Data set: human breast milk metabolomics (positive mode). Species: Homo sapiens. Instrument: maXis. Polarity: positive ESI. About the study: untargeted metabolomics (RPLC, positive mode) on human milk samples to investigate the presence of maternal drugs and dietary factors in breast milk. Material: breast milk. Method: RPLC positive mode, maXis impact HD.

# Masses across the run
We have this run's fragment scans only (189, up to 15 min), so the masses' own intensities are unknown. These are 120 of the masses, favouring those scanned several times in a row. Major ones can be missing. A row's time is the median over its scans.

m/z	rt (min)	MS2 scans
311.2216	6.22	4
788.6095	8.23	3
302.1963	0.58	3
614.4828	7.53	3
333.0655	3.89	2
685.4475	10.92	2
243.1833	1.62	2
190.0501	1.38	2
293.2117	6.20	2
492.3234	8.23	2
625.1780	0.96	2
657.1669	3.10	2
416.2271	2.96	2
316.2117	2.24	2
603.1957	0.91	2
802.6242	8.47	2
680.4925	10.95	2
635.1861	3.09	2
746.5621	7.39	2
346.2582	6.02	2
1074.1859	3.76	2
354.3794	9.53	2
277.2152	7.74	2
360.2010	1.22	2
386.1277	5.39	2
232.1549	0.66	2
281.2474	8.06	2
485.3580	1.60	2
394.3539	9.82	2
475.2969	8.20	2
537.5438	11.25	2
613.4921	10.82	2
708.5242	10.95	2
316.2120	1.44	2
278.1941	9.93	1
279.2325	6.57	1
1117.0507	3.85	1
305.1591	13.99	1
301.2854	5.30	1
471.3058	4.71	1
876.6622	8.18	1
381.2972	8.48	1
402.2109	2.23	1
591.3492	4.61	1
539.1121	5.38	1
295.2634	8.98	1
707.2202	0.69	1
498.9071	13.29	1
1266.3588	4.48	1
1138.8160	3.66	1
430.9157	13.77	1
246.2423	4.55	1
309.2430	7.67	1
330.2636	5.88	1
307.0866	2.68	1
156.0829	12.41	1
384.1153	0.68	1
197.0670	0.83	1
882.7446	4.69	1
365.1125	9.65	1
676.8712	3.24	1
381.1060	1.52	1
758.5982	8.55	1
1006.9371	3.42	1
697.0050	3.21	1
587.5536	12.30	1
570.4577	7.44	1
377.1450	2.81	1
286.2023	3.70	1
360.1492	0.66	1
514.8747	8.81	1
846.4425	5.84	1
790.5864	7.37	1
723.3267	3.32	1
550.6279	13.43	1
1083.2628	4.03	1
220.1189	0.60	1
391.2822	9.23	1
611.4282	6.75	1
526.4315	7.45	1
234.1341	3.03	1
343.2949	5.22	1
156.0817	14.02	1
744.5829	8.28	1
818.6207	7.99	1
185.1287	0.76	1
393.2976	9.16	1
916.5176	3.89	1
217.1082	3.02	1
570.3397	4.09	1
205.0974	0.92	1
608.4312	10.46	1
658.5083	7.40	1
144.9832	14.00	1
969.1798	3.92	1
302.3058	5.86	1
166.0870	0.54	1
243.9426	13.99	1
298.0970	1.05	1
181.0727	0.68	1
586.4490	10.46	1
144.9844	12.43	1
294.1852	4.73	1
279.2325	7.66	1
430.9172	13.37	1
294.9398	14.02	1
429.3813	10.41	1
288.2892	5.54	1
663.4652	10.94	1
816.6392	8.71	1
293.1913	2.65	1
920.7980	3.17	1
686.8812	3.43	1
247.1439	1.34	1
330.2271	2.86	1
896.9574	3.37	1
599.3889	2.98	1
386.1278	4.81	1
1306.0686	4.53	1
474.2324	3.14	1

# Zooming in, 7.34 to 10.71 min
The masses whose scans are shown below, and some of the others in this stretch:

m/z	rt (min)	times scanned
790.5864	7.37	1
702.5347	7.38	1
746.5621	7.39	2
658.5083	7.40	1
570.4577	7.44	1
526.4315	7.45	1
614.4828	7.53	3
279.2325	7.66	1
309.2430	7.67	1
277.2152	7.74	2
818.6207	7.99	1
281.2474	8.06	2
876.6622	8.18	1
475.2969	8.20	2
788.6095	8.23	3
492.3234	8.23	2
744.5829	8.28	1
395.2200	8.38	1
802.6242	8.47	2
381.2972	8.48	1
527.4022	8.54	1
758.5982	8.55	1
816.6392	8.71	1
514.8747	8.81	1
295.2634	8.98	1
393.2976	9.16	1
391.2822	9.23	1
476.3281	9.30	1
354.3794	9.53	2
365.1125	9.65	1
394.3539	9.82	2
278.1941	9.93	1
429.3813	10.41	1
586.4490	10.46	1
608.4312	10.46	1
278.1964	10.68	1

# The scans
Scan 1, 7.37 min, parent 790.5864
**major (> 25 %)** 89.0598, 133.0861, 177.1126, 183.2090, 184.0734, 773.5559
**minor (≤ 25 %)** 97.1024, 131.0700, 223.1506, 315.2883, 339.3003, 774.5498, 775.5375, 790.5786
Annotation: Losses from the precursor: NH3 to 773.5559. Low-mass fragments fit 97.1024 C7H13+, 89.0598 C4H9O2+.

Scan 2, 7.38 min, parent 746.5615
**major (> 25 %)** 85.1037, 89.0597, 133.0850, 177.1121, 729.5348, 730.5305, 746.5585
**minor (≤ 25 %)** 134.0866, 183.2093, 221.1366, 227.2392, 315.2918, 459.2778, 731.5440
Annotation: Ion formula probably C37H80NO13+.
Peak assignments: 89.0597 C4H9O2+; 133.0850 C6H13O3+; 177.1121 C8H17O4+; 183.2093 C13H27+; 221.1366 C10H21O5+; 227.2392 C15H31O+; 315.2918 C19H39O3+; 459.2778 C20H43O11+; 729.5348 C37H77O13+ (loss of NH3); 730.5305 C36H76NO13+ (loss of CH4); 746.5585 C37H80NO13+ (precursor)

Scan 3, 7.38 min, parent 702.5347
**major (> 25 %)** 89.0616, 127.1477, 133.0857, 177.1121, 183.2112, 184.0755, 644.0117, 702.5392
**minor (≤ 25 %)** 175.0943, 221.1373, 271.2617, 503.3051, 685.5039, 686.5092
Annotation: Losses from the precursor: NH3 to 685.5039. Low-mass fragments fit 127.1477 C9H19+.

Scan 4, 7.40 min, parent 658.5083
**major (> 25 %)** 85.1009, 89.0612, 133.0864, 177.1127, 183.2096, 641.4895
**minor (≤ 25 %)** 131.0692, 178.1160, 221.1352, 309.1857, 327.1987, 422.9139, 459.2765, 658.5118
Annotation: Ion formula probably C33H72NO11+.
Possible structures for C33H68O11 [M+NH4]+ (probability): 0.32 C13-Alcohol-10-ethoxylate, CCCCCCCCCCCCCOCCOCCOCCOCCOCCOCCOCCOCCOCCOCCO; 0.68 something else
Peak assignments: 85.1009 C6H13+; 89.0612 C4H9O2+; 131.0692 C6H11O3+; 133.0864 C6H13O3+; 177.1127 C8H17O4+; 183.2096 C13H27+; 221.1352 C17H17+; 309.1857 C21H25O2+; 459.2765 C20H43O11+ (loss of C13H29N); 641.4895 C33H69O11+ (loss of NH3); 658.5118 C33H72NO11+ (precursor)

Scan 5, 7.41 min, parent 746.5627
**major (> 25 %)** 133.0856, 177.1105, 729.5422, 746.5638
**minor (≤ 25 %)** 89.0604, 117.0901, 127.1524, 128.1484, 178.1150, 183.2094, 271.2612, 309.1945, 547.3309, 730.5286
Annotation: Ion formula probably C37H80NO13+.
Peak assignments: 89.0604 C4H9O2+; 117.0901 C6H13O2+; 133.0856 C6H13O3+; 183.2094 C13H27+; 271.2612 C17H35O2+; 547.3309 C24H51O13+ (loss of C13H29N); 729.5422 C37H77O13+ (loss of NH3); 730.5286 C36H76NO13+ (loss of CH4); 746.5638 C37H80NO13+ (precursor)

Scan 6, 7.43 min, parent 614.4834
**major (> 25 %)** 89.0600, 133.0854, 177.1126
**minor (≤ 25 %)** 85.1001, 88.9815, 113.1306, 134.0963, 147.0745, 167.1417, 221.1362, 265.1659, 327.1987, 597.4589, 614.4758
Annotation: Ion formula probably C31H68NO10+.
Possible structures for C31H64O10 [M+NH4]+ (probability): 0.22 CCCCCCCCCCCCCOCCOCCOCCOCCOCCOCCOCCOCCOCCO; 0.78 something else
Peak assignments: 85.1001 C6H13+; 89.0600 C4H9O2+; 133.0854 C6H13O3+; 177.1126 C8H17O4+; 265.1659 C12H25O6+; 597.4589 C31H65O10+ (loss of NH3)

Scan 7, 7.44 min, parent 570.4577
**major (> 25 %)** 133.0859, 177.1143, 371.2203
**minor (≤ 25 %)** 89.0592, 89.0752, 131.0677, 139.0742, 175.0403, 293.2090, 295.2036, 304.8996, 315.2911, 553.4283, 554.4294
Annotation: Ion formula probably C29H64NO9+. Class: Organooxygen compounds. This scan alone may not settle the call.
Peak assignments: 89.0592 C4H9O2+; 133.0859 C6H13O3+; 139.0742 C8H11O2+; 293.2090 C18H29O3+; 295.2036 C21H27O+; 553.4283 C29H61O9+ (loss of NH3); 554.4294 C28H60NO9+ (loss of CH4)

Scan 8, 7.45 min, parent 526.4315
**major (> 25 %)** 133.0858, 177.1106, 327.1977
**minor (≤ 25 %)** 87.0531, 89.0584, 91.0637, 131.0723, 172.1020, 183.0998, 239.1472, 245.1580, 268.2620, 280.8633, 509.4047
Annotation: Likely formula C27H56O8 ([M+NH4]+, ion C27H60NO8+). Class: Organooxygen compounds. This scan alone may not settle the call.
Possible structures for C27H56O8 [M+NH4]+ (probability): 0.14 CCCCCCCCCCCCCOCCOCCOCCOCCOCCOCCOCCO; 0.08 CCCCCCCCCCCC(C)OCCOCCOCCOCCOCCOCCOCCO (in silico); 0.78 something else
Peak assignments: 239.1472 C10H23O6+; 268.2620 C17H34NO+; 509.4047 C27H57O8+ (loss of NH3)

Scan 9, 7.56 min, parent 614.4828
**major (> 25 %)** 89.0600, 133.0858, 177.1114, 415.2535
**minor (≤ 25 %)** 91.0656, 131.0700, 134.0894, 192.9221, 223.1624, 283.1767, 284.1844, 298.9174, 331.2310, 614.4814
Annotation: Likely formula C31H64O10 ([M+NH4]+, ion C31H68NO10+). This scan alone may not settle the call.
Possible structures for C31H64O10 [M+NH4]+ (probability): 0.22 CCCCCCCCCCCCCOCCOCCOCCOCCOCCOCCOCCOCCOCCO; 0.04 CC(C)CCCCCCCCCCOCCOCCOCCOCCOCCOCCOCCOCCOCCO; 0.74 something else
Peak assignments: 89.0600 C4H9O2+; 131.0700 C6H11O3+; 133.0858 C6H13O3+; 177.1114 C8H17O4+; 283.1767 C12H27O7+; 284.1844 C15H26NO4+; 415.2535 C18H39O10+ (loss of C13H29N); 614.4814 C31H68NO10+ (precursor)

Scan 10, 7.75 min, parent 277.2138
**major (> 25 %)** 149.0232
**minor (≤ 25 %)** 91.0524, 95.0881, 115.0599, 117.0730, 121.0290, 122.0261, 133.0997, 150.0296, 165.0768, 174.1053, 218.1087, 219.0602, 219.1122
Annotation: Ion formula probably C18H29O2+. This scan alone may not settle the call. Some main peaks are unassigned, so the spectrum may be mixed.

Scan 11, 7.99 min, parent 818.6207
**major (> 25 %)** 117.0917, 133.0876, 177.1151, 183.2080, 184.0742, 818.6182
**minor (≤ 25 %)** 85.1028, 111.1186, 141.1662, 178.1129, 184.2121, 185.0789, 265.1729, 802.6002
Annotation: Low-mass fragments fit 111.1186 C8H15+, 85.1028 C6H13+.

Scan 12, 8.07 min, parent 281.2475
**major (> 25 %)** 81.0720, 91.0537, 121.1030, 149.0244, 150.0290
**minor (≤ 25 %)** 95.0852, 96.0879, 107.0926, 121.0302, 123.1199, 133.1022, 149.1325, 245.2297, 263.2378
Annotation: Ion formula probably C18H33O2+. Some main peaks are unassigned, so the spectrum may be mixed.

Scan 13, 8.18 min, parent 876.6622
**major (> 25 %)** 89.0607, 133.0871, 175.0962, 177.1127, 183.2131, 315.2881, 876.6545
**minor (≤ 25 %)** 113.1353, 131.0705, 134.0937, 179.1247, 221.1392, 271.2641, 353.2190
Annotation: Low-mass fragments fit 89.0607 C4H9O2+.

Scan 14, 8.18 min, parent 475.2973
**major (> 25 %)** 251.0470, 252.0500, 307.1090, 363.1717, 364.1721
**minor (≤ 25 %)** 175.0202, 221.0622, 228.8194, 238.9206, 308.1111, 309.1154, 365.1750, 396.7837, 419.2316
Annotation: Tentatively bis(2,4-ditert-butylphenyl) hydrogen phosphate, CC(C)(C)c1ccc(OP(=O)(O)Oc2ccc(C(C)(C)C)cc2C(C)(C)C)c(C(C)(C)C)c1 (C28H43O4P, [M+H]+). Class: Organic phosphoric acids and derivatives. This scan alone may not settle the call.
Possible structures for C28H43O4P [M+H]+ (probability): 0.54 bis(2,4-ditert-butylphenyl) hydrogen phosphate, CC(C)(C)c1ccc(OP(=O)(O)Oc2ccc(C(C)(C)C)cc2C(C)(C)C)c(C(C)(C)C)c1; 0.46 something else
Peak assignments: 251.0470 C12H12O4P+; 307.1090 C16H20O4P+ (loss of C12H24); 363.1717 C20H28O4P+ (loss of C8H16); 419.2316 C24H36O4P+ (loss of C4H8)

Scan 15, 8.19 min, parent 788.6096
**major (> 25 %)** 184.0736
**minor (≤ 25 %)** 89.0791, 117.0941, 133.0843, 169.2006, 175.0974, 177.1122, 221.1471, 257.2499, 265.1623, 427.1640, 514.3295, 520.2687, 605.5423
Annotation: Unassigned.

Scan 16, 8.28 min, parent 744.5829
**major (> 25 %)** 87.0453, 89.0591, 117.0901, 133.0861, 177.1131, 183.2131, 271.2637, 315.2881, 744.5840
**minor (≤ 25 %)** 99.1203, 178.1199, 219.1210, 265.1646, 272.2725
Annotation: Likely formula C38H78O12 ([M+NH4]+, ion C38H82NO12+).
Possible structures for C38H78O12 [M+NH4]+ (probability): 0.46 CCCCCCCCCCCCCCCCOCCOCCOCCOCCOCCOCCOCCOCCOCCOCCOCCO; 0.04 CCCCCCCCOCCOCCOCCOCCOCCOCCOCCOCCOCCOCCOCCOCCCCCCCC; 0.50 something else
Peak assignments: 87.0453 C4H7O2+; 89.0591 C4H9O2+; 117.0901 C6H13O2+; 133.0861 C6H13O3+; 177.1131 C8H17O4+; 219.1210 C10H19O5+; 265.1646 C12H25O6+; 271.2637 C17H35O2+; 315.2881 C19H39O3+; 744.5840 C38H82NO12+ (precursor)

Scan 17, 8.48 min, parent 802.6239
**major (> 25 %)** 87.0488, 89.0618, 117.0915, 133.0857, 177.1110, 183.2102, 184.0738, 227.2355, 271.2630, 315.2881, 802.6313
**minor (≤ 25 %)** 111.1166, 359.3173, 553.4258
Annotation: Low-mass fragments fit 111.1166 C8H15+.

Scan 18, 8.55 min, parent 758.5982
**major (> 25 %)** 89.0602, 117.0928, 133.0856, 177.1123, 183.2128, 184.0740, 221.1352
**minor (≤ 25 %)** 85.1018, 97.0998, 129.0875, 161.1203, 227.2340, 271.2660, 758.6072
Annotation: Low-mass fragments fit 117.0928 C6H13O2+, 97.0998 C7H13+, 89.0602 C4H9O2+, 85.1018 C6H13+.

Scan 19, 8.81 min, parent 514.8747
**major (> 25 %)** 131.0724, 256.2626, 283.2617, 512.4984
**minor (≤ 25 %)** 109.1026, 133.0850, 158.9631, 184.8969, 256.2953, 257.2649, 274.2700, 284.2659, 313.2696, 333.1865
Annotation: Low-mass fragments fit 109.1026 C8H13+.

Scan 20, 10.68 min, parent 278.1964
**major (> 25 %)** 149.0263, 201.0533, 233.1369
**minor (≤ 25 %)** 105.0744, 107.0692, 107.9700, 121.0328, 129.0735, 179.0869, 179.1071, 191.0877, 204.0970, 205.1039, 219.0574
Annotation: Losses from the precursor: C2H7N to 233.1369. Low-mass fragments fit 107.0692 C4H11O3+. Formula candidates: C17H28NS+ 0.24.

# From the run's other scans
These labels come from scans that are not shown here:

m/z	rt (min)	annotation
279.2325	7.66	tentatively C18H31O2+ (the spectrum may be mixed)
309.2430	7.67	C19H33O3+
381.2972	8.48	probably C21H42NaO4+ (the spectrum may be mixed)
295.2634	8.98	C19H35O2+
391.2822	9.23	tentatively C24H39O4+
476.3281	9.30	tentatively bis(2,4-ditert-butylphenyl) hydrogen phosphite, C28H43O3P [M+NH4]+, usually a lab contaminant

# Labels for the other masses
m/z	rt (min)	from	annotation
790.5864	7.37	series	likely a PEG-type polymer or detergent, in a series 44.026 Da apart in neutral mass
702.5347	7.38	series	likely a PEG-type polymer or detergent, in a series 44.026 Da apart in neutral mass
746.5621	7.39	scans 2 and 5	tentatively C37H80NO13+, in a PEG-type series, so probably a contaminant
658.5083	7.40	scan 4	tentatively C33H72NO11+, in a PEG-type series, so probably a contaminant
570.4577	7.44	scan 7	tentatively C29H64NO9+, in a PEG-type series, so probably a contaminant
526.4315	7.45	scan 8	probably C27H56O8 [M+NH4]+, in a PEG-type series, so probably a contaminant
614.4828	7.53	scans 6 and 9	probably C31H64O10 [M+NH4]+, in a PEG-type series, so probably a contaminant
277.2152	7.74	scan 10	tentatively C18H29O2+ (the spectrum may be mixed)
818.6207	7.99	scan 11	not assigned
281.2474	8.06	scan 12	tentatively C18H33O2+ (the spectrum may be mixed)
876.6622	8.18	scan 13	not assigned
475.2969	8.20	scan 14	tentatively bis(2,4-ditert-butylphenyl) hydrogen phosphate, C28H43O4P [M+H]+, usually a lab contaminant
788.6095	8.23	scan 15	not assigned
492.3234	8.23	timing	probably [M+NH4]+ of the molecule that gives 475.2969 (C28H43O4P), usually a lab contaminant
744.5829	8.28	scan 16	probably C38H78O12 [M+NH4]+
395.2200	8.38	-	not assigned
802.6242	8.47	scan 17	not assigned
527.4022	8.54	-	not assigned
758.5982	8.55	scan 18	not assigned
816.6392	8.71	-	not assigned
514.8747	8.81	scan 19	not assigned
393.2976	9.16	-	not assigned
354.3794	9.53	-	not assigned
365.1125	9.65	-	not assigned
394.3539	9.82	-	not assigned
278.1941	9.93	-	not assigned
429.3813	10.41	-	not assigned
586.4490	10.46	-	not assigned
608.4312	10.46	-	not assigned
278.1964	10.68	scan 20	not assigned

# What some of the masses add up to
- At 8.20 min, 2 masses probably come from one molecule, tentatively bis(2,4-ditert-butylphenyl) hydrogen phosphate (C28H43O4P), usually a lab contaminant: 475.2969 [M+H]+ and 492.3234 [M+NH4]+.